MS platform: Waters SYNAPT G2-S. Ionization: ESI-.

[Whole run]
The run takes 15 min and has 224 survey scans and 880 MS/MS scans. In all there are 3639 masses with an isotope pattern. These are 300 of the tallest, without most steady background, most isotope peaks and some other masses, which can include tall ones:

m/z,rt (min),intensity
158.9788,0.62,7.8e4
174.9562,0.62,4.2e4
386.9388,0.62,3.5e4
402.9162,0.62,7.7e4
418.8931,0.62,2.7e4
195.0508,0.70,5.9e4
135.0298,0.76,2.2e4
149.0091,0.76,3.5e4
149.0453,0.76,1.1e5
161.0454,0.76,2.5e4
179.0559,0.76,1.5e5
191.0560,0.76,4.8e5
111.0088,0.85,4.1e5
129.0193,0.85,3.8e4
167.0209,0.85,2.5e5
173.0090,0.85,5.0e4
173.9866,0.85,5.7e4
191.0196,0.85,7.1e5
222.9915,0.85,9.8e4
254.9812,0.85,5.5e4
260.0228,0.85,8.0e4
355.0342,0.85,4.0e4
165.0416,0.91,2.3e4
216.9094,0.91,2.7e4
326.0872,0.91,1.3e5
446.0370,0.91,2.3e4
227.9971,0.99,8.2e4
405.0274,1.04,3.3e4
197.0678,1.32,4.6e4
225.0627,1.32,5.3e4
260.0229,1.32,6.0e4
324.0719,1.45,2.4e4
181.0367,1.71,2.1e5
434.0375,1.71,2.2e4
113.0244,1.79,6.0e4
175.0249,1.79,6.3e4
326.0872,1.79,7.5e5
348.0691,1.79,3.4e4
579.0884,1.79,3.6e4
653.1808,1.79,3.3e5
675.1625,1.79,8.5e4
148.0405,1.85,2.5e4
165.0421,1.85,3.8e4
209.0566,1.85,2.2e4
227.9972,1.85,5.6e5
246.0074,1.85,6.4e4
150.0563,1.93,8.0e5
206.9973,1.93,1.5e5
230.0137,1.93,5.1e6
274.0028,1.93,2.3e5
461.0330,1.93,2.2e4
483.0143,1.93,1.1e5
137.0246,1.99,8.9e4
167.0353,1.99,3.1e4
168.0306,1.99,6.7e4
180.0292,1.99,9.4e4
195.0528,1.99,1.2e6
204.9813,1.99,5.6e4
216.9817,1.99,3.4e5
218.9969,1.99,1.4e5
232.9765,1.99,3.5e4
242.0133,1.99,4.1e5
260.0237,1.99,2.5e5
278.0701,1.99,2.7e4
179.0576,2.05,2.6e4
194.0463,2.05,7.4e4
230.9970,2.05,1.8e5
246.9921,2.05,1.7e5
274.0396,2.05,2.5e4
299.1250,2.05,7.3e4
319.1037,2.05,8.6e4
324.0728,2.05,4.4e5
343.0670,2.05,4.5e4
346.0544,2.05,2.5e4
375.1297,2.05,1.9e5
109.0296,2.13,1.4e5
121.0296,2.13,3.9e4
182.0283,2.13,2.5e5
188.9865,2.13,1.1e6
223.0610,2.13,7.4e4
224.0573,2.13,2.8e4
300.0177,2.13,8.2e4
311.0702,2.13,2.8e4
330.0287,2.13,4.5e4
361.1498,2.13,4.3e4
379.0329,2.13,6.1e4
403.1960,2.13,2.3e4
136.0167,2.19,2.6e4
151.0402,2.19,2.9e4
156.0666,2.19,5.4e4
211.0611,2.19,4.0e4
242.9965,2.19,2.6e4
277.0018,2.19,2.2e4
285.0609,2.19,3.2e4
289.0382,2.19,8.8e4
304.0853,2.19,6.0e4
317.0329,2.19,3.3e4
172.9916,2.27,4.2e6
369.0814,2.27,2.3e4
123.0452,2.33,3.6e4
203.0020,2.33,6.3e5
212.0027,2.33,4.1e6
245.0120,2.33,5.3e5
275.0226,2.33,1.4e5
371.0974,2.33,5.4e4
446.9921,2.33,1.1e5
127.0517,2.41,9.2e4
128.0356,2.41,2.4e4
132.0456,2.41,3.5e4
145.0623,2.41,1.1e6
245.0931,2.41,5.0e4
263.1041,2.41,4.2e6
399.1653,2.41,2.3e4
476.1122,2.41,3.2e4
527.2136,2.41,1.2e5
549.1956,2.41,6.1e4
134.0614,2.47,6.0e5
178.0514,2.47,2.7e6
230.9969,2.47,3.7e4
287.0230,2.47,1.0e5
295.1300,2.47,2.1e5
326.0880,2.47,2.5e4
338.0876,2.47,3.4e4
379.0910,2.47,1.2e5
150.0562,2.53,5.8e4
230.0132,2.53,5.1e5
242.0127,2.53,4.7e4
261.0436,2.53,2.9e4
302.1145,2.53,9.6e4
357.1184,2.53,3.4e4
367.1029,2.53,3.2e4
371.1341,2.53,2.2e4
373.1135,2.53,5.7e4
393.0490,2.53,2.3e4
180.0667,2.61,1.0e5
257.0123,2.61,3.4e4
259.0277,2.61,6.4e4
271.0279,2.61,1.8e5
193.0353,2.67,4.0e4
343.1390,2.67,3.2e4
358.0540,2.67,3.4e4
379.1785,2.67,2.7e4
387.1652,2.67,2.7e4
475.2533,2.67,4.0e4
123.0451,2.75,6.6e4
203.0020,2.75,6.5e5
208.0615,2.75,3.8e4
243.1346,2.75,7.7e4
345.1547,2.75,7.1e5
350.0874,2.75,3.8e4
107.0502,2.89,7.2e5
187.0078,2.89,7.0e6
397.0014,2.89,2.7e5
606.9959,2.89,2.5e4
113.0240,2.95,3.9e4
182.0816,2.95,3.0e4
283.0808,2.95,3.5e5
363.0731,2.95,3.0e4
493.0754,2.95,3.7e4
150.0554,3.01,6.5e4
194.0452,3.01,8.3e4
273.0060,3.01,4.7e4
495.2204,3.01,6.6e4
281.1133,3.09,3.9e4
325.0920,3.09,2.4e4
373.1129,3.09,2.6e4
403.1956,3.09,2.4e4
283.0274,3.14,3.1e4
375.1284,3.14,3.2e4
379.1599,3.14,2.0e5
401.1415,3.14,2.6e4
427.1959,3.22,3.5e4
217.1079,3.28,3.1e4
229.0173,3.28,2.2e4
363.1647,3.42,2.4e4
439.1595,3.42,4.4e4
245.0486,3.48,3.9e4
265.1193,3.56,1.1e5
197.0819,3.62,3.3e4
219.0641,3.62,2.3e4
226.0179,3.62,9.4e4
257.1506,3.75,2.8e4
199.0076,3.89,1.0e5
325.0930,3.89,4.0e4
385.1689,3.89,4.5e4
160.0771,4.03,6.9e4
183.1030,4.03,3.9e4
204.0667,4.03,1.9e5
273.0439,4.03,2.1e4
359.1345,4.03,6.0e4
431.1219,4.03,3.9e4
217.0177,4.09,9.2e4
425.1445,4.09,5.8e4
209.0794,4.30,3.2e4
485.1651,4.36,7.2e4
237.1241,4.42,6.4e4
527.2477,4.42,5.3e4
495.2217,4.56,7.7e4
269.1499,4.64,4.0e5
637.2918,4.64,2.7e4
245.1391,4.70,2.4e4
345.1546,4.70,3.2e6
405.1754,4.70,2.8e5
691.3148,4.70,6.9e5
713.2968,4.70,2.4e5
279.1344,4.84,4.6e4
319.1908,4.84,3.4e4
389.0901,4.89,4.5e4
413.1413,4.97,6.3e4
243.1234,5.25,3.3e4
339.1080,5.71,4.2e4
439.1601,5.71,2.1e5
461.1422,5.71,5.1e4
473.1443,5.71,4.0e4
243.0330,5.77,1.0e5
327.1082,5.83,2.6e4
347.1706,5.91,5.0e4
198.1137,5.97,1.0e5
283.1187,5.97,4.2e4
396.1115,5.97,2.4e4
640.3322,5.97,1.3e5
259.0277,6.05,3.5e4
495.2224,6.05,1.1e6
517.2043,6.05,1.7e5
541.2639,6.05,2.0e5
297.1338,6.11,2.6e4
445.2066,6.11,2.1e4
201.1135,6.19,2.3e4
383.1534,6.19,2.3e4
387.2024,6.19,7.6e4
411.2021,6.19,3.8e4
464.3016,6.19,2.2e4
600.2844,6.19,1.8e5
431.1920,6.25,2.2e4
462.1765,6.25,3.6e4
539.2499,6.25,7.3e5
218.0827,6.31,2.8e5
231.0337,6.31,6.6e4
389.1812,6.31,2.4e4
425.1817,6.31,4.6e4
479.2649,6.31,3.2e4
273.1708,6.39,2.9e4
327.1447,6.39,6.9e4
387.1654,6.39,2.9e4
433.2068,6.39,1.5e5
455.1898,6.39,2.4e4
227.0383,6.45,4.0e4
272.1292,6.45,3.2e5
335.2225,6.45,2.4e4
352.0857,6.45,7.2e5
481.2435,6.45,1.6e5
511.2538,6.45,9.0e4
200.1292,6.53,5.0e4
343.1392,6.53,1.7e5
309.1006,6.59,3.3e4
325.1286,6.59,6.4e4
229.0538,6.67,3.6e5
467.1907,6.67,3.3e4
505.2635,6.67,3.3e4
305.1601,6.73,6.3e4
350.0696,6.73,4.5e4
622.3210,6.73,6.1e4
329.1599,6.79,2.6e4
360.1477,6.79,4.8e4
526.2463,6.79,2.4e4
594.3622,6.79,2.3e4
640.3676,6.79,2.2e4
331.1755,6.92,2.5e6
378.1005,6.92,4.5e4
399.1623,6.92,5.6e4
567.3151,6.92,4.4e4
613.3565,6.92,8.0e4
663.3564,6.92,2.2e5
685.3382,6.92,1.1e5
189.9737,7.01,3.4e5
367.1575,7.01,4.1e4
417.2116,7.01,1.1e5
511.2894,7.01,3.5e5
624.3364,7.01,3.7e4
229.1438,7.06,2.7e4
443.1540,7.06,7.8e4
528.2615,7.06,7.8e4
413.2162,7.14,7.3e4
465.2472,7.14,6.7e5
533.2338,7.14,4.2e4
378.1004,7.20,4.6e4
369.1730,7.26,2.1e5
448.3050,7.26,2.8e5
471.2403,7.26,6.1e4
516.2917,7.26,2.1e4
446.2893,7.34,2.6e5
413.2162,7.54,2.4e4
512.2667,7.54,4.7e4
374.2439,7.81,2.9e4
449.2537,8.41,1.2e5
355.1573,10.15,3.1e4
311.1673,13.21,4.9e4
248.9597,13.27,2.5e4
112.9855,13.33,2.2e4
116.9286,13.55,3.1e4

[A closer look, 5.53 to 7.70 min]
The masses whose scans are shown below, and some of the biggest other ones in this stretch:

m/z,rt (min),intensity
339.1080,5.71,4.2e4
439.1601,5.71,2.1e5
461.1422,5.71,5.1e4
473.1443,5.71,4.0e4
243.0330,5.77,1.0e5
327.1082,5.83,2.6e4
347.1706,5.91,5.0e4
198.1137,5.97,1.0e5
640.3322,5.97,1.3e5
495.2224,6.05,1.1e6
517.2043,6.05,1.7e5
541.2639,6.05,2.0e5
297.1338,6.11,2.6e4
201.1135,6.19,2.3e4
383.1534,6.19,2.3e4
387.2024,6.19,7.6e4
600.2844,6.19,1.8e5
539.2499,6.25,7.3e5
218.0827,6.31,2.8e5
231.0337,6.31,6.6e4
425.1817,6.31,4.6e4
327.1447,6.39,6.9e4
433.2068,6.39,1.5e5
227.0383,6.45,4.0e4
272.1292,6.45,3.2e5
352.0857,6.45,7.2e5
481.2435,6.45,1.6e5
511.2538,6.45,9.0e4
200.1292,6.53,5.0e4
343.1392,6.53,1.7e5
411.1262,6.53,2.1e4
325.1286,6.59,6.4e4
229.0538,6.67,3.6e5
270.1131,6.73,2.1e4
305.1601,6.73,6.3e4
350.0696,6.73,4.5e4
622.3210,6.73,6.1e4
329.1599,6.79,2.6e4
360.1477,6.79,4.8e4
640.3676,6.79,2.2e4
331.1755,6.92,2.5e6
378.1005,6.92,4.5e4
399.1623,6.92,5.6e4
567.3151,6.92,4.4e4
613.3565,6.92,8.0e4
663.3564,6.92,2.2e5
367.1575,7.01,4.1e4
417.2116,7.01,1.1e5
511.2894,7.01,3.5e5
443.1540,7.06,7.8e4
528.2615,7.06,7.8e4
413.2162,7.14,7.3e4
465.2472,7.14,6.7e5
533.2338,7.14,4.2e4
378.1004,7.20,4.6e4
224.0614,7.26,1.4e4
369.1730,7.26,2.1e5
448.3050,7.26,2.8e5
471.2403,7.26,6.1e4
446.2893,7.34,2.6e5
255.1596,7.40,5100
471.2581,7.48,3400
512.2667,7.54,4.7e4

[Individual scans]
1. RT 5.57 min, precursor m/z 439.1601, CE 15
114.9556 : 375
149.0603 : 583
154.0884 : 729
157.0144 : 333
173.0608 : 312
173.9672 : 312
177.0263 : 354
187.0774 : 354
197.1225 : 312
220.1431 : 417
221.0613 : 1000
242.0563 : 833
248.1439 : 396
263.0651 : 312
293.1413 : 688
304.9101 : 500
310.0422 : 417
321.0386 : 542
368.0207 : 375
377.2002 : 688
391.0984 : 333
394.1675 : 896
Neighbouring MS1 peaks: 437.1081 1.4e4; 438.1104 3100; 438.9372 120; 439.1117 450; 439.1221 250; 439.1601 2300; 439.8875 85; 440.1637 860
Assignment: Ion formula C21H27O10-; adduct and structure open. A better scan would help confirm this. Some main peaks are unassigned, so the spectrum may be mixed.

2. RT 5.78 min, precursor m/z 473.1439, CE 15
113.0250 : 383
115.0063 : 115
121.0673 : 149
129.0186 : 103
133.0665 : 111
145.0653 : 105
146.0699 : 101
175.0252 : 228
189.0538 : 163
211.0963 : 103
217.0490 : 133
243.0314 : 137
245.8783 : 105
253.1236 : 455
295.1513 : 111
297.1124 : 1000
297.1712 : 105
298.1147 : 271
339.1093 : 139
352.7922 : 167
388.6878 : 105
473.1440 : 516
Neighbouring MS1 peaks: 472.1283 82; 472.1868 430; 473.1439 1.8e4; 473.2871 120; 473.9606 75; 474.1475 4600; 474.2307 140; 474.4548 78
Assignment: Tentative composition C24H25O10-. (p = 0.58).
Peak formulas, by exact mass:
- m/z 113.0250 C5H5O3-
- m/z 121.0673 C8H9O-
- m/z 129.0186 C5H5O4-
- m/z 133.0665 C9H9O-
- m/z 145.0653 C10H9O-
- m/z 175.0252 C6H7O6-
- m/z 211.0963 C11H15O4-
- m/z 217.0490 C12H9O4-
- m/z 243.0314 C13H7O5-
- m/z 253.1236 C17H17O2-
- m/z 297.1124 C18H17O4-
- m/z 339.1093 C16H19O8-
- m/z 473.1440 C24H25O10- (precursor)

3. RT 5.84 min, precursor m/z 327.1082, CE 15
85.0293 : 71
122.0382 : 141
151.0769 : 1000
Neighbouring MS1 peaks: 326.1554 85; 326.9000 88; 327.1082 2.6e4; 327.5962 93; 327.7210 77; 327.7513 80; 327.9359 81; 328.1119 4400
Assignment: C15H19O8-; most likely C15H20O8 as [M-H]-. No structure assigned. (p = 0.92).
Peak formulas, by exact mass:
- m/z 85.0293 C4H5O2-
- m/z 151.0769 C9H11O2-

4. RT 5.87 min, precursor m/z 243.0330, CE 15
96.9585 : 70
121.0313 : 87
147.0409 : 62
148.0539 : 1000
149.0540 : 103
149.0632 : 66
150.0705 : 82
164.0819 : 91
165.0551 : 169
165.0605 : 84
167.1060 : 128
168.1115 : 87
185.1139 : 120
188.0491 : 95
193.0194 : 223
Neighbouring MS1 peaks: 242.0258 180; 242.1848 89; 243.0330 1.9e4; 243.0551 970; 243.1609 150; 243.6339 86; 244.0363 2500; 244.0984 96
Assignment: Tentatively eugenol sulfate, C=CCc1ccc(OS(=O)(=O)O)c(OC)c1 (C10H12O5S, [M-H]-). (p = 0.67). Class: Organic sulfuric acids and derivatives. A better scan would help confirm this.
Candidates for C10H12O5S [M-H]-, with the chance of each:
- 0.67 eugenol sulfate, C=CCc1ccc(OS(=O)(=O)O)c(OC)c1
- 0.33 something else
Peak formulas, by exact mass:
- m/z 165.0551 C9H9O3- loss of CH2O2S
- m/z 193.0194 C6H9O5S- loss of C4H2

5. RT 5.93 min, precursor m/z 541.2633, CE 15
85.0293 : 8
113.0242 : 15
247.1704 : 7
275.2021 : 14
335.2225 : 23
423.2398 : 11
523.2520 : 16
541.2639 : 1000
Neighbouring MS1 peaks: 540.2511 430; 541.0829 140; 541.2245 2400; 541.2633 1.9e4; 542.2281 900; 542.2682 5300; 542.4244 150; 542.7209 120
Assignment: Tentative composition C27H41O11-. A better scan would help confirm this. (p = 0.76).
Peak formulas, by exact mass:
- m/z 85.0293 C4H5O2-
- m/z 113.0242 C5H5O3-
- m/z 247.1704 C16H23O2-
- m/z 275.2021 C18H27O2-
- m/z 335.2225 C20H31O4-
- m/z 423.2398 C23H35O7-
- m/z 523.2520 C27H39O10- loss of H2O
- m/z 541.2639 C27H41O11- (precursor)

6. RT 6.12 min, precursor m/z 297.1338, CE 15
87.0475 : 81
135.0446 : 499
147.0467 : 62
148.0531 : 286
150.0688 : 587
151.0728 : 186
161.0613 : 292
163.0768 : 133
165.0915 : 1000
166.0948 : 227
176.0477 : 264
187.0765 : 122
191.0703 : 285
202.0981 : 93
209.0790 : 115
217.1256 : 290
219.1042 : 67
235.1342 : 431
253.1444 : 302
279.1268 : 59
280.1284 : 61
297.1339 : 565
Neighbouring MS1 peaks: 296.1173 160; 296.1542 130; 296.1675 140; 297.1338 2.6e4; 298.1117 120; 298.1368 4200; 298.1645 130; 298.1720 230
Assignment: C15H21O6-; most likely C15H22O6 as [M-H]-. No structure assigned. (p = 0.96).
Peak formulas, by exact mass:
- m/z 135.0446 C8H7O2-
- m/z 147.0467 C9H7O2-
- m/z 161.0613 C10H9O2-
- m/z 163.0768 C10H11O2-
- m/z 165.0915 C10H13O2-
- m/z 187.0765 C12H11O2-
- m/z 191.0703 C11H11O3-
- m/z 219.1042 C13H15O3- loss of C2H6O3
- m/z 235.1342 C14H19O3- loss of CH2O3
- m/z 253.1444 C14H21O4- loss of CO2
- m/z 297.1339 C15H21O6- (precursor)

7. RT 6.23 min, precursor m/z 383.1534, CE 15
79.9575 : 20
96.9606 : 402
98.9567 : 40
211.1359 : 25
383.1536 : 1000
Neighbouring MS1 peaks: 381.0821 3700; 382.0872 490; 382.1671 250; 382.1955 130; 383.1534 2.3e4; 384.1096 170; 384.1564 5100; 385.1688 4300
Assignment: C19H27O6S-; most likely C19H28O6S as [M-H]-. No structure assigned. (p = 0.93).
Candidates for C19H28O6S [M-H]-, with the chance of each:
- 0.15 3beta-sulfooxy-16alpha-hydroxy-androst-5-en-17-one, CC12CCC3C(CC=C4CC(OS(=O)(=O)O)CCC43C)C1CC(O)C2=O
- 0.07 CC12CCC3C(C(O)C=C4CC(OS(=O)(=O)O)CCC43C)C1CCC2=O
- 0.06 CC12CCC3C(CC=C4CC(O)(OS(=O)(=O)O)CCC43C)C1CCC2=O
- 0.05 11-ketoetiocholanolone sulfate, CC12CC(=O)C3C(CCC4CC(OS(=O)(=O)O)CCC43C)C1CCC2=O
- 0.04 19-hydroxy-17-oxoandrost-5-en-3-yl sulfuric acid, CC12CCC3C(CC=C4CC(OS(=O)(=O)O)CCC43CO)C1CCC2=O
- 0.63 something else
Peak formulas, by exact mass:
- m/z 96.9606 HO4S-
- m/z 211.1359 C12H19O3-
- m/z 383.1536 C19H27O6S- (precursor)

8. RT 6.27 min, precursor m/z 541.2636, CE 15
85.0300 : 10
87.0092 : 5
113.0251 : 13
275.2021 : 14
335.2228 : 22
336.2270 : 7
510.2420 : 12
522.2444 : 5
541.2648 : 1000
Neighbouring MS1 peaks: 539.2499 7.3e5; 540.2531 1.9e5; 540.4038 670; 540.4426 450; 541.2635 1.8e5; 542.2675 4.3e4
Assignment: C27H41O11-; most likely C25H38O9 as [M+CH3COO]-. No structure assigned. This ion alone may not settle the call. (p = 0.77).
Peak formulas, by exact mass:
- m/z 85.0300 C4H5O2-
- m/z 87.0092 C3H3O3-
- m/z 113.0251 C5H5O3-
- m/z 275.2021 C18H27O2-
- m/z 335.2228 C20H31O4-
- m/z 541.2648 C27H41O11- (precursor)

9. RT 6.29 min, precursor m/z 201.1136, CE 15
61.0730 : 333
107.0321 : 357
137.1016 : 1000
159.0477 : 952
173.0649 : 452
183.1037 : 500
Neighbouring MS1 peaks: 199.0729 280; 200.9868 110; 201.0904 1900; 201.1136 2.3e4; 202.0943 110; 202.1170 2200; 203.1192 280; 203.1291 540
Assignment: Tentative composition C10H17O4-. A better scan would help confirm this. Some main peaks are unassigned, so the spectrum may be mixed.

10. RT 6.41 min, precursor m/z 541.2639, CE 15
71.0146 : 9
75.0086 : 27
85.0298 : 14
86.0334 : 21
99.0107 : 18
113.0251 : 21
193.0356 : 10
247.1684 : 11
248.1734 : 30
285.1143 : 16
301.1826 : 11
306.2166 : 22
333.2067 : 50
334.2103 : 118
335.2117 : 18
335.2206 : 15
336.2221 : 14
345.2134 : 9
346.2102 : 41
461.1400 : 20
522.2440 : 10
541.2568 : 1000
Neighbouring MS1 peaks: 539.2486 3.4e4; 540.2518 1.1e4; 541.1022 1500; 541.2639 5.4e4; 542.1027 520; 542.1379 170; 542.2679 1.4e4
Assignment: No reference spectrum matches. No confident formula.

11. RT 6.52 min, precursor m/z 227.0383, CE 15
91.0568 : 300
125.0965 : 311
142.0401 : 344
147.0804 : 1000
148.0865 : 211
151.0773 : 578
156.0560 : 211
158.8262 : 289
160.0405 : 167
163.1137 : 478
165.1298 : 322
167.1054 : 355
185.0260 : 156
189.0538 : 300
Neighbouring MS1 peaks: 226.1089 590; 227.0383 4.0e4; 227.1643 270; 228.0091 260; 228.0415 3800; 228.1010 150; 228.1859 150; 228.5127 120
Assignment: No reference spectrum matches. No confident formula. Neutral losses: SO3 to 147.0804.

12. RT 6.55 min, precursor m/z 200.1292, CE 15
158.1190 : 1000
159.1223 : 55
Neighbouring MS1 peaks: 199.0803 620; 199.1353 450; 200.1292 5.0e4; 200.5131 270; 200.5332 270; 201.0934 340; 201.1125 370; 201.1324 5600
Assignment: C10H18NO3-; most likely C10H19NO3 as [M-H]-. No structure assigned. (p = 0.99).
Candidates for C10H19NO3 [M-H]-, with the chance of each:
- 0.43 N-Acetylaminooctanoic acid, CCCCCCC(NC(C)=O)C(=O)O
- 0.05 2-acetamido-6-methylheptanoic acid, CC(=O)NC(CCCC(C)C)C(=O)O
- 0.04 2-acetamido-5,5-dimethylhexanoic acid, CC(=O)NC(CCC(C)(C)C)C(=O)O
- 0.48 something else
Peak formulas, by exact mass:
- m/z 158.1190 C8H16NO2- loss of C2H2O

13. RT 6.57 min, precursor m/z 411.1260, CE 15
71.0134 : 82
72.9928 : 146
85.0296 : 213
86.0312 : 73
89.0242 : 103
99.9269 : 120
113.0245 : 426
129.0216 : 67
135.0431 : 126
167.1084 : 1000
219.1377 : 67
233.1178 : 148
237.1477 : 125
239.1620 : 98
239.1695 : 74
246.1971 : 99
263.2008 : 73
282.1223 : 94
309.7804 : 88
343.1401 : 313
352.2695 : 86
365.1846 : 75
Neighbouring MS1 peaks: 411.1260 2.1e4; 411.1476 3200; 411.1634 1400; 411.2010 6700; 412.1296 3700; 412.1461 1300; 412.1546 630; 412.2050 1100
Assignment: C17H24NaO10-; most likely C16H24O8 as [M-H+HCOONa]-. No structure assigned. This ion alone may not settle the call. (p = 0.93).
Peak formulas, by exact mass:
- m/z 71.0134 C3H3O2-
- m/z 72.9928 C2HO3-
- m/z 85.0296 C4H5O2-
- m/z 89.0242 C3H5O3-
- m/z 113.0245 C5H5O3-
- m/z 135.0431 C6H8NaO2-
- m/z 167.1084 C10H15O2-

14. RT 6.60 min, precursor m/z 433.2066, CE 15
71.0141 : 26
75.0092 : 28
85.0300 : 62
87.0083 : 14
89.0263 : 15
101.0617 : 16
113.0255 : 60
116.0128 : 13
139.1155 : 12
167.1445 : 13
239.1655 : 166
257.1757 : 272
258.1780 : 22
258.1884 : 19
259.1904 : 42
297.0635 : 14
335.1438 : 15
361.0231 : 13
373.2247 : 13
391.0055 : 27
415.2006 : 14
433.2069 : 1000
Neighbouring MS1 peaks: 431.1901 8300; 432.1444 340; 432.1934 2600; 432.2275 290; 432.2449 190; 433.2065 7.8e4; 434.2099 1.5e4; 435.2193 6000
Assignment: Tentative composition C20H33O10-. (p = 0.54).
Peak formulas, by exact mass:
- m/z 71.0141 C3H3O2-
- m/z 75.0092 C2H3O3-
- m/z 85.0300 C4H5O2-
- m/z 87.0083 C3H3O3-
- m/z 101.0617 C5H9O2-
- m/z 113.0255 C5H5O3-
- m/z 167.1445 C11H19O-
- m/z 239.1655 C14H23O3-
- m/z 257.1757 C14H25O4-
- m/z 259.1904 C14H27O4-
- m/z 415.2006 C20H31O9- loss of H2O
- m/z 433.2069 C20H33O10- (precursor)

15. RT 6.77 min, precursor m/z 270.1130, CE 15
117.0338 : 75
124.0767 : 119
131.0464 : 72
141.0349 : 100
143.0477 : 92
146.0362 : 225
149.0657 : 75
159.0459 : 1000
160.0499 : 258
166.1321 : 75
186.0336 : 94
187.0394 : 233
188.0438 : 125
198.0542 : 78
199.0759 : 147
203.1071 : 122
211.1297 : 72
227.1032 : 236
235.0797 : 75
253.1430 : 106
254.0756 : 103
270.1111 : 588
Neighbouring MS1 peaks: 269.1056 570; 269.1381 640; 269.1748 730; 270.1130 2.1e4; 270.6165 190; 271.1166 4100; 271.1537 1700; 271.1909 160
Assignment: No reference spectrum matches. Ranked ion formulas (unconfirmed): C16H16NO3-, score 0.93. Top candidate: [M-H]- of C16H17NO3. Assuming C16H16NO3-: assigned ions: 203.1071 C13H15O2-, 199.0759 C13H11O2-, 187.0394 C11H7O3-, 159.0459 C10H7O2-, 124.0767 C7H10NO-, 117.0338 C8H5O-.

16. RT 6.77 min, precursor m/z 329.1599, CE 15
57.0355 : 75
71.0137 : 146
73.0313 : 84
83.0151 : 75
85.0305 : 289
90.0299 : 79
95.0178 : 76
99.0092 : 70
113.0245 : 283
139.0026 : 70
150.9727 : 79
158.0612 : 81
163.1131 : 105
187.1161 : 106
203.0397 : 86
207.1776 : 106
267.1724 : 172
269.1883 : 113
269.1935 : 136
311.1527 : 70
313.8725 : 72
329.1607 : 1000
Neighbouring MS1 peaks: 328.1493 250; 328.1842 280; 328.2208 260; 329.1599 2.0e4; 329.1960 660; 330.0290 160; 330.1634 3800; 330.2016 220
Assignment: Tentative composition C16H25O7-.

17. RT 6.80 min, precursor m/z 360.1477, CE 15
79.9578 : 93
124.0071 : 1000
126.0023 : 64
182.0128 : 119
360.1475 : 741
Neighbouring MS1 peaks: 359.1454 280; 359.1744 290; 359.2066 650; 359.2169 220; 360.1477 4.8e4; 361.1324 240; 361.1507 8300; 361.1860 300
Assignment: C16H26NO6S-; most likely C16H27NO6S as [M-H]-. No structure assigned. (p = 0.94).
Candidates for C16H27NO6S [M-H]-, with the chance of each:
- 0.10 CCCCCC1(O)C(C)=C(C)C(=O)C1CC(=O)NCCS(=O)(=O)O (in silico)
- 0.90 something else
Peak formulas, by exact mass:
- m/z 124.0071 C2H6NO3S-
- m/z 126.0023 C5H4NOS-
- m/z 182.0128 C4H8NO5S-
- m/z 360.1475 C16H26NO6S- (precursor)

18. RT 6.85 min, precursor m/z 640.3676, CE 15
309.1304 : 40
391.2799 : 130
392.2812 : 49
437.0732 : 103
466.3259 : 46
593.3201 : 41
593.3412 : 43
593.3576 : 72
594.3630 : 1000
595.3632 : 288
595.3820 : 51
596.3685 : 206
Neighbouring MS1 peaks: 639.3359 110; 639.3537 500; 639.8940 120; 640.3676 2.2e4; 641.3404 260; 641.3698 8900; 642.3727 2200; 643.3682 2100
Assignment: Ion formula C33H54NO11-; adduct and structure open. (p = 1.00). Class: Steroids and steroid derivatives.
Peak formulas, by exact mass:
- m/z 309.1304 C23H17O-
- m/z 594.3630 C32H52NO9- loss of CH2O2

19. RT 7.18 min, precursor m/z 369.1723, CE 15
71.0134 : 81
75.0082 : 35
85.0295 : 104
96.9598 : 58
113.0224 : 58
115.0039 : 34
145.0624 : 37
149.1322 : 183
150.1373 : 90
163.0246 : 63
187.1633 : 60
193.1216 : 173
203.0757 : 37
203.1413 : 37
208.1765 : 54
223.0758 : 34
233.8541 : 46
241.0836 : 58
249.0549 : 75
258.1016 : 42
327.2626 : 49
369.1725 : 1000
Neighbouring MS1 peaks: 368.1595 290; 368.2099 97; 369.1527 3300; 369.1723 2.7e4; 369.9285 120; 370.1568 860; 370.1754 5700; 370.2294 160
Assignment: Tentative composition C19H29O5S-. A better scan would help confirm this.

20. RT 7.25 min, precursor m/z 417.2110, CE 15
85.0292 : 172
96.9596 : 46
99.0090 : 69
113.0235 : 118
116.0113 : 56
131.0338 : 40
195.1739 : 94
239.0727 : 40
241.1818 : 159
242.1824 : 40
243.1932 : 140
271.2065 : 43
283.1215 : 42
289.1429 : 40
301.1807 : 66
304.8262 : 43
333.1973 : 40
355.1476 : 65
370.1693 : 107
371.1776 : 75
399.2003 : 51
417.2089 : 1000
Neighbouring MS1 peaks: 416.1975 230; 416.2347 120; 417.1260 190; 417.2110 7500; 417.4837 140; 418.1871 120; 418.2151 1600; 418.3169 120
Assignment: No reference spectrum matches. No confident formula. Neutral losses: H2O to 399.2003, C6H8O6 to 241.1818.

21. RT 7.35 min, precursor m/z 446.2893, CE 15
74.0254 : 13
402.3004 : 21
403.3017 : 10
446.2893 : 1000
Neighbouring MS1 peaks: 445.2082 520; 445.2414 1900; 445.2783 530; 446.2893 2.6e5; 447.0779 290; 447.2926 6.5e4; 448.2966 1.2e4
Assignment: C26H40NO5-; most likely C26H41NO5 as [M-H]-. No structure assigned. (p = 0.96). Class: Steroids and steroid derivatives.
Candidates for C26H41NO5 [M-H]-, with the chance of each:
- 0.08 7-oxo-glycolithocholate, CC(CCC(=O)NCC(=O)O)C1CCC2C3C(=O)CC4CC(O)CCC4(C)C3CCC12C
- 0.03 CC(CCC(=O)NCC(=O)O)C1CCC2C3CCC4CC(=O)CCC4(C)C3CC(O)C12C (in silico)
- 0.89 something else
Peak formulas, by exact mass:
- m/z 74.0254 C2H4NO2-
- m/z 402.3004 C25H40NO3- loss of CO2
- m/z 446.2893 C26H40NO5- (precursor)

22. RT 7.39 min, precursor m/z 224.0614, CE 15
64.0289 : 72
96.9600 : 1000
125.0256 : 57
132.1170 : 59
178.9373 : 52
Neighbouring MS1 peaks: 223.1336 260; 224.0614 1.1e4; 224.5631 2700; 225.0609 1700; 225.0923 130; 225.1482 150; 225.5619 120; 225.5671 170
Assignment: Likely multiply charged ion. This ion alone may not settle the call. (p = 0.90)

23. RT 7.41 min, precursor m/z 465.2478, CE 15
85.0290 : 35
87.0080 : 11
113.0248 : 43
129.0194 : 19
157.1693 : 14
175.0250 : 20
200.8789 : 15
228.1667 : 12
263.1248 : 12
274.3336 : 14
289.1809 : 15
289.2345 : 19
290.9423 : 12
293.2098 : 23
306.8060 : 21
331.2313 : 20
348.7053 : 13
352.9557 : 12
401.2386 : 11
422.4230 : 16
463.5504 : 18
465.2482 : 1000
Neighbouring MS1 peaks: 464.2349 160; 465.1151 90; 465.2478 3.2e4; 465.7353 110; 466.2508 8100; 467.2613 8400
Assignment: Tentative composition C25H37O8-.

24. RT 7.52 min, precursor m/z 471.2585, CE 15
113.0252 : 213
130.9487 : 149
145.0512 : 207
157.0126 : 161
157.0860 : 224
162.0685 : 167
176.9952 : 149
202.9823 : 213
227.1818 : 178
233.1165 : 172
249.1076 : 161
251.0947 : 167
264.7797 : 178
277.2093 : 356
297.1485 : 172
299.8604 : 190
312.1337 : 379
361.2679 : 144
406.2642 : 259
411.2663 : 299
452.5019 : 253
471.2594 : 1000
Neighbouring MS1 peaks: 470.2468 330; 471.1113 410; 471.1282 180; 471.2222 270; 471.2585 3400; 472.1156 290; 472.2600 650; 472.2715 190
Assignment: Tentative composition C24H39O9-. This ion alone may not settle the call.

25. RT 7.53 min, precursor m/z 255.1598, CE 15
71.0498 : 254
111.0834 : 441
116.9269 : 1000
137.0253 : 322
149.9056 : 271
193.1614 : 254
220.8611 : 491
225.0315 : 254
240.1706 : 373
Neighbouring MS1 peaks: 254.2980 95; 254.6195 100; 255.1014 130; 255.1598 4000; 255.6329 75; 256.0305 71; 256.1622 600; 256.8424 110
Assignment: Tentative composition C14H23O4-. A better scan would help confirm this. Some main peaks are unassigned, so the spectrum may be mixed.

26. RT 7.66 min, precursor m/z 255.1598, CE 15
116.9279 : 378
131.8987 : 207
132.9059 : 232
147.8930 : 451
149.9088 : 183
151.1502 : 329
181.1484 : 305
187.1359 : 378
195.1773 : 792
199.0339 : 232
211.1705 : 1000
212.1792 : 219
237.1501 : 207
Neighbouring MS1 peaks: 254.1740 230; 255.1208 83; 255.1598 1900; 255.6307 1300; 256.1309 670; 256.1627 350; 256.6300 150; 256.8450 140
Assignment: Tentative composition C14H23O4-. Some main peaks are unassigned, so the spectrum may be mixed. The spectrum may be mixed.

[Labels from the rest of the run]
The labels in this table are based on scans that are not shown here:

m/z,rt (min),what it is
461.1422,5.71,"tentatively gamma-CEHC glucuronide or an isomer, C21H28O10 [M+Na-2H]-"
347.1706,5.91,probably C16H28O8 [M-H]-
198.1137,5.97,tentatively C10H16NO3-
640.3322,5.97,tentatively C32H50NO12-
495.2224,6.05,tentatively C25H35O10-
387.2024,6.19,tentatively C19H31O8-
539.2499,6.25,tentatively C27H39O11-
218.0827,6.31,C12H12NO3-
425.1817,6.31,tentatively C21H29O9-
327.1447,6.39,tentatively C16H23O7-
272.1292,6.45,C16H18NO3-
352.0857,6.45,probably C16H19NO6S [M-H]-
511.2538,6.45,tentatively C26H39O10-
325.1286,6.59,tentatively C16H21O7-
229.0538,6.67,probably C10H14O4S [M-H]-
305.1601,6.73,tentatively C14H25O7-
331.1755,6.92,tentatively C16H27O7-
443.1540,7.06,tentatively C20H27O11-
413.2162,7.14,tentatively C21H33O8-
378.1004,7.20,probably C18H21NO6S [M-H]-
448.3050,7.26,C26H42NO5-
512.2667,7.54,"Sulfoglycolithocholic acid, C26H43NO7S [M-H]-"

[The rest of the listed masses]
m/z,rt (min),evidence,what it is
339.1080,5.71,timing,probably an in-source fragment of the molecule that gives 473.1443 (tentatively C24H25O10-)
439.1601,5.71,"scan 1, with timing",probably [M-H]- of the molecule that gives 461.1422 (tentatively gamma-CEHC glucuronide or an isomer)
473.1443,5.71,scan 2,tentatively C24H25O10-
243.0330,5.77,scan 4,"tentatively eugenol sulfate, C10H12O5S [M-H]-"
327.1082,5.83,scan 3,probably C15H20O8 [M-H]-
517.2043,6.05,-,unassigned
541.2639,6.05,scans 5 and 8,probably C25H38O9 [M+CH3COO]-
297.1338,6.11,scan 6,probably C15H22O6 [M-H]-
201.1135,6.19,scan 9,tentatively C10H17O4- (the spectrum may be mixed)
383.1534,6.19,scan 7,probably C19H28O6S [M-H]-
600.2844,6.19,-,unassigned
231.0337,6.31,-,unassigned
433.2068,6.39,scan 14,tentatively C20H33O10-
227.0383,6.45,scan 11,unassigned
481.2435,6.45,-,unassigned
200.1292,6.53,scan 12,probably C10H19NO3 [M-H]-
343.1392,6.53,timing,probably [M-H]- of the molecule that gives 411.1262 (C16H24O8)
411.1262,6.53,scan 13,probably C16H24O8 [M-H+HCOONa]-
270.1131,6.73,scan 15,unassigned
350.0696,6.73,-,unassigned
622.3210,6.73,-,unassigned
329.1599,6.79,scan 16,tentatively C16H25O7-
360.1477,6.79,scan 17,probably C16H27NO6S [M-H]-
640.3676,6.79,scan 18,C33H54NO11-
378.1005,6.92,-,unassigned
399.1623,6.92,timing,probably [M-H+HCOONa]- of the molecule that gives 331.1755 (tentatively C16H28O7)
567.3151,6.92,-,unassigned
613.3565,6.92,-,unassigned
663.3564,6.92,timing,probably [2M-H]- of the molecule that gives 331.1755 (tentatively C16H28O7)
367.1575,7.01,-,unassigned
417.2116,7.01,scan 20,unassigned
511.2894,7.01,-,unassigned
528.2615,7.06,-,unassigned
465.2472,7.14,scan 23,tentatively C25H37O8-
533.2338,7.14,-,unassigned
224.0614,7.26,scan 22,probably a multiply charged ion
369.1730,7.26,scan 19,tentatively C19H29O5S-
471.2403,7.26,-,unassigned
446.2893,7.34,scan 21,probably C26H41NO5 [M-H]-
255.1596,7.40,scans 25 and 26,tentatively C14H23O4- (the spectrum may be mixed)
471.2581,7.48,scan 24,tentatively C24H39O9-

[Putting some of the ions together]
- At 5.71 min, 2 masses probably come from one molecule, tentatively gamma-CEHC glucuronide or an isomer (C21H28O10): 461.1422 [M+Na-2H]- and 439.1601 [M-H]-.
- At 6.53 min, 2 masses probably come from one molecule, C16H24O8: 411.1262 [M-H+HCOONa]- and 343.1392 [M-H]-.
- At 6.92 min, 3 masses probably come from one molecule, C16H28O7: 331.1755 [M-H]-, 399.1623 [M-H+HCOONa]- and 663.3564 [2M-H]-.